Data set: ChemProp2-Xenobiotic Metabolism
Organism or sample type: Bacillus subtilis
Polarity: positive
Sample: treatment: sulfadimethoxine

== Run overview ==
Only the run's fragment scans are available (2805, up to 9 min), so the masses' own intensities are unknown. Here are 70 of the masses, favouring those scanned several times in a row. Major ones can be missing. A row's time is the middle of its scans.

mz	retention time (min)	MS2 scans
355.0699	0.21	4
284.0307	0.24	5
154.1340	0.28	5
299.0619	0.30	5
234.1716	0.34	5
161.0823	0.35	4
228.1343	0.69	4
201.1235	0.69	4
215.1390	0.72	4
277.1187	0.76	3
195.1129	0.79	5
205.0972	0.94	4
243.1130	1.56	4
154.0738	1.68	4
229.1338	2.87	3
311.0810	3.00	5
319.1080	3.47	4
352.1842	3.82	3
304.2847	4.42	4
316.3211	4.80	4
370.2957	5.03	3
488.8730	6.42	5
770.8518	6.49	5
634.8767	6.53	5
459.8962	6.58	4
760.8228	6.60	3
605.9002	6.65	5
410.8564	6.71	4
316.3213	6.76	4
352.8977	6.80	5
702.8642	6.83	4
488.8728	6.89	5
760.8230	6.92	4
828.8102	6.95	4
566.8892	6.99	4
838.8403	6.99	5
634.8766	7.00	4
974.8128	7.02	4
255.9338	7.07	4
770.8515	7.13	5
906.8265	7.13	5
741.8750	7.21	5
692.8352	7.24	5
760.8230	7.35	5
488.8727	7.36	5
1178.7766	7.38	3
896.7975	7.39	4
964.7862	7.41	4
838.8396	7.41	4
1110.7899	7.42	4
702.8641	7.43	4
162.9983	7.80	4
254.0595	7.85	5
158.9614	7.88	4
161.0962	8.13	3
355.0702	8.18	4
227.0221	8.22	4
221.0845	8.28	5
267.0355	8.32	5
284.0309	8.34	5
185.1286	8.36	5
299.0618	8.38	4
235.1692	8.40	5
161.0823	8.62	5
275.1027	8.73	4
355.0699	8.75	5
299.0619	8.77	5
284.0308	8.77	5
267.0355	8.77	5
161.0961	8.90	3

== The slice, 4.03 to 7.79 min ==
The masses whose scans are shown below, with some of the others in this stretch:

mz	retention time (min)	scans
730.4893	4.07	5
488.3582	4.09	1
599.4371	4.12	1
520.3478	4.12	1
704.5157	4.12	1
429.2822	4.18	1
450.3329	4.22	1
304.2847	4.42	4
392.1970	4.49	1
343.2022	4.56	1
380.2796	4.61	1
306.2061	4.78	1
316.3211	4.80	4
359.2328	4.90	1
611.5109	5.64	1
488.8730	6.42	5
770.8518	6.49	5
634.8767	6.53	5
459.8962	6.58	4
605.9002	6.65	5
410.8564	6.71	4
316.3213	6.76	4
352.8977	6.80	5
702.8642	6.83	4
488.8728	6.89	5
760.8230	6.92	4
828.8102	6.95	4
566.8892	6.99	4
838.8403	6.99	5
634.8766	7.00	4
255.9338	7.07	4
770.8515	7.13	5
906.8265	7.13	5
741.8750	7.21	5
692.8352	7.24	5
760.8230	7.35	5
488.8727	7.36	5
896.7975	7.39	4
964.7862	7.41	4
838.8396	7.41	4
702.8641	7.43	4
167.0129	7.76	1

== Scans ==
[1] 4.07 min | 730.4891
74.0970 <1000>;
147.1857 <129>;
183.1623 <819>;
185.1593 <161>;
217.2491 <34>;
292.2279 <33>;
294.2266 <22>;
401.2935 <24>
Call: Tentative formulas, best first: C42H68NO9+, score 0.42. Low-mass fragments fit 74.0970 C4H12N+.

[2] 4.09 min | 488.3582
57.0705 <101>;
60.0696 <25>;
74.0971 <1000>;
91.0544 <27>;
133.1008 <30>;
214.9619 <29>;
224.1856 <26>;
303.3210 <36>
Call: Tentative formulas, best first: C26H50NO7+, score 0.54. If C26H50NO7+: fragments: 74.0971 C4H12N+, 57.0705 C4H9+.

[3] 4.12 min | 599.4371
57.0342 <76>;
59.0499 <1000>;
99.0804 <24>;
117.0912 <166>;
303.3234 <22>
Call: Likely PPG (10), CC(O)COC(C)COC(C)COC(C)COC(C)COC(C)COC(C)COC(C)COC(C)COC(C)CO or a close isomer (C30H62O11, [M+H]+). Estimated probability 0.85. Likely class: Organooxygen compounds.
Chance of each structure for C30H62O11 [M+H]+: PPG (10), CC(O)COC(C)COC(C)COC(C)COC(C)COC(C)COC(C)COC(C)COC(C)COC(C)CO, p=0.45 | CC(O)COC(C)COC(C)COC(C)COC(C)COCC(C)OCC(C)OCC(C)OCC(C)OCC(C)O, p=0.11 | not listed, p=0.44
Annotated peaks: 57.0342: C3H5O+ | 59.0499: C3H7O+ | 117.0912: C6H13O2+

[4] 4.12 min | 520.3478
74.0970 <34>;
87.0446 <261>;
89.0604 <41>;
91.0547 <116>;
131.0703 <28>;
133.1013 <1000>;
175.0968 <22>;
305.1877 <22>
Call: Tentative composition C26H50NO9+. Estimated probability 0.68.
Annotated peaks: 87.0446: C4H7O2+ | 89.0604: C4H9O2+ | 91.0547: C7H7+ | 133.1013: C10H13+

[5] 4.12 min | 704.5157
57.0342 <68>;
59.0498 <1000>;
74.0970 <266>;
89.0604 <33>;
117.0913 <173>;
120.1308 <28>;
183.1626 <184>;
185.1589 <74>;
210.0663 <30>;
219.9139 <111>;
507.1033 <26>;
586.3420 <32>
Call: Tentative composition C34H74NO13+. Estimated probability 0.77.
Annotated peaks: 57.0342: C3H5O+ | 59.0498: C3H7O+ | 117.0913: C6H13O2+

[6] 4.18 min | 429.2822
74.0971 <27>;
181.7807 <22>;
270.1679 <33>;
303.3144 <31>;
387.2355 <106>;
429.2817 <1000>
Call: Losses from the precursor: C3H6 to 387.2355. Low-mass fragments fit 74.0971 C4H12N+.

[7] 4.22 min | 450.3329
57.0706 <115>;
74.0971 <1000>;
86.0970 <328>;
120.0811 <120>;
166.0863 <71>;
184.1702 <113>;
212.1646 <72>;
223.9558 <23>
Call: Formula only (level 4): C25H43N3O4, [M+H]+.
Annotated peaks: 57.0706: C4H9+ | 74.0971: C4H12N+ | 86.0970: C5H12N+ | 120.0811: C8H10N+ | 166.0863: C9H12NO2+ | 184.1702: C11H22NO+ | 212.1646: C12H22NO2+

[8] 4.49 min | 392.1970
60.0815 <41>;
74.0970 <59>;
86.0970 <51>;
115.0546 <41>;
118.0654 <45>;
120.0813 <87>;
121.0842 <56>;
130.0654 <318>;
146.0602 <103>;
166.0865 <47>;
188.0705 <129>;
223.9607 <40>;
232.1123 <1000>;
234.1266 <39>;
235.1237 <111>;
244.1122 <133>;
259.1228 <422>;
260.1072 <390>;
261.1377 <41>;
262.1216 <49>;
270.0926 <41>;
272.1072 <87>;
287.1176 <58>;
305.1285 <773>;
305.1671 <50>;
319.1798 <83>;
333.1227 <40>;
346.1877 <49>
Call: Likely formula C23H25N3O3 ([M+H]+, ion C23H26N3O3+). Estimated probability 0.80.
Annotated peaks: 60.0815: C3H10N+ | 74.0970: C4H12N+ | 86.0970: C5H12N+ | 115.0546: C9H7+ | 118.0654: C8H8N+ | 120.0813: C8H10N+ | 130.0654: C9H8N+ | 146.0602: C9H8NO+ | 166.0865: C9H12NO2+ | 188.0705: C11H10NO2+ | 232.1123: C17H14N+ | 235.1237: C16H15N2+ | 244.1122: C18H14N+ | 259.1228: C18H15N2+ | 260.1072: C18H14NO+ | 272.1072: C19H14NO+ | 287.1176: C19H15N2O+ | 305.1285: C19H17N2O2+ (C4H9NO lost)

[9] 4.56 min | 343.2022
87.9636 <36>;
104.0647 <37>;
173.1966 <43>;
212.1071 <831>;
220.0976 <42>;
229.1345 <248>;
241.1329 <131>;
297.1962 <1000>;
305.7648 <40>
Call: Tentative composition C20H27N2O3+. Estimated probability 0.52.
Annotated peaks: 212.1071: C14H14NO+ | 220.0976: C12H14NO3+ | 229.1345: C14H17N2O+ | 297.1962: C19H25N2O+ (CH2O2 lost)

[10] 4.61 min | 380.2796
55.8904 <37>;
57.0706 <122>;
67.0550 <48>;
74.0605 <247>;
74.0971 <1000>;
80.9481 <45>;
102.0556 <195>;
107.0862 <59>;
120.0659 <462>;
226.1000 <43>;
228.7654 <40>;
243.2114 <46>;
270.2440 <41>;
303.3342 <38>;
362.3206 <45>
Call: Likely formula C22H37NO4 ([M+H]+, ion C22H38NO4+). Estimated probability 0.88.
Annotated peaks: 57.0706: C4H9+ | 67.0550: C5H7+ | 74.0605: C3H8NO+ | 74.0971: C4H12N+ | 102.0556: C4H8NO2+ | 107.0862: C8H11+ | 120.0659: C4H10NO3+ | 243.2114: C18H27+ | 270.2440: C16H32NO2+

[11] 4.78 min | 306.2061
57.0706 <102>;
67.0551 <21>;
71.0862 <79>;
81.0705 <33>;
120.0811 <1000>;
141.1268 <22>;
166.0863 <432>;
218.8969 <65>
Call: Likely formula C18H27NO3 ([M+H]+, ion C18H28NO3+). Estimated probability 1.00. Likely class: Carboxylic acids and derivatives.
Chance of each structure for C18H27NO3 [M+H]+: Phe-C9:0, CCCCCCCCC(=O)NC(Cc1ccccc1)C(=O)O, p=0.29 | not listed, p=0.71
Annotated peaks: 57.0706: C4H9+ | 71.0862: C5H11+ | 120.0811: C8H10N+ | 166.0863: C9H12NO2+

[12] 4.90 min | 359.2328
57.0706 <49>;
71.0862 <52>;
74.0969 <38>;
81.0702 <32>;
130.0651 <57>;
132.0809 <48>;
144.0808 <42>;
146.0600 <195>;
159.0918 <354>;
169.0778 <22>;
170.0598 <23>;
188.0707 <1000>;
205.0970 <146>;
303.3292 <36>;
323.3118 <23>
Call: C10:0 N-Acyl Tryptophan, C21H30N2O3, [M+H]+, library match (level 2). SMILES CCCCCCCCCC(=O)NC(Cc1c[nH]c2ccccc12)C(=O)O Isomers are not excluded.
Annotated peaks: 81.0702: C6H9+ | 130.0651: C9H8N+ indolylmethyl (quinolinium) | 132.0809: C9H10N+ | 144.0808: C10H10N+ | 146.0600: C9H8NO+ | 159.0918: C10H11N2+ tryptophan immonium | 170.0598: C11H8NO+ | 188.0707: C11H10NO2+ | 205.0970: C11H13N2O2+

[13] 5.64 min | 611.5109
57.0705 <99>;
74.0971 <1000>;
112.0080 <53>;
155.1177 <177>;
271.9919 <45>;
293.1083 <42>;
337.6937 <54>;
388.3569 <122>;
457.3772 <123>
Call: Tentative formulas, best first: C34H67N4O5+, score 0.10. Low-mass fragments fit 74.0971 C4H12N+, 57.0705 C4H9+.

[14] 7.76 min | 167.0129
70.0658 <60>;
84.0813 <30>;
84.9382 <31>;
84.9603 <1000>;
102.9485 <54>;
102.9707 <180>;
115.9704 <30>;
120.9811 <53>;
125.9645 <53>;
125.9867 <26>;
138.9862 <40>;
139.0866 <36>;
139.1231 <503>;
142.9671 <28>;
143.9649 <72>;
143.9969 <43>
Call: Reads as inorganic or metal-containing ion. Estimated probability 0.80.

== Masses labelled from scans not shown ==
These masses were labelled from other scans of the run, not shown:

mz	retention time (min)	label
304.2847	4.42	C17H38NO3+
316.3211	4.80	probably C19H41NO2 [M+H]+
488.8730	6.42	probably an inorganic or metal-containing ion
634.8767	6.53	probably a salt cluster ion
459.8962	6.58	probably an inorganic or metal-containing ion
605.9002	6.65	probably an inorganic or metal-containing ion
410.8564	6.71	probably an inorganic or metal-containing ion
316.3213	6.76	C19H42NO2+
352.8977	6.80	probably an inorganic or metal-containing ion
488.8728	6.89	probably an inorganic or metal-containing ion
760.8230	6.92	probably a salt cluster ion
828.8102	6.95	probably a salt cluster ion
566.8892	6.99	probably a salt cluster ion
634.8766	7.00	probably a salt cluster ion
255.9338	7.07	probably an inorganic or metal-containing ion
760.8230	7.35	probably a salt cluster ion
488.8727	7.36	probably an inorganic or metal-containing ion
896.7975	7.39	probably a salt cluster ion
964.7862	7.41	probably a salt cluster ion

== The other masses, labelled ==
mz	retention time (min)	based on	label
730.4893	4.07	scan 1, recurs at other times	no label (perhaps background, or a peak's tail)
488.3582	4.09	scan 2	no label
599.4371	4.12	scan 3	likely PPG (10) or an isomer, C30H62O11 [M+H]+, usually a lab contaminant
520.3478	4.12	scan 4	tentatively C26H50NO9+
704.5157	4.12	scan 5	tentatively C34H74NO13+
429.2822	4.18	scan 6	no label
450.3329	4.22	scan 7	probably C25H43N3O4 [M+H]+
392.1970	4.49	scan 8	probably C23H25N3O3 [M+H]+
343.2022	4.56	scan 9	tentatively C20H27N2O3+
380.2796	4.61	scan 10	probably C22H37NO4 [M+H]+
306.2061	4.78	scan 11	probably C18H27NO3 [M+H]+
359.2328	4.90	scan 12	putatively C10:0 N-Acyl Tryptophan, C21H30N2O3 [M+H]+
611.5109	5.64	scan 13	no label
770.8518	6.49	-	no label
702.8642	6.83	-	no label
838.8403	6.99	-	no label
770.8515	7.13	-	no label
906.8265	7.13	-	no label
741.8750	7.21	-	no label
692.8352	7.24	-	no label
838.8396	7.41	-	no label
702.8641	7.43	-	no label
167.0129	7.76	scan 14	probably an inorganic or metal-containing ion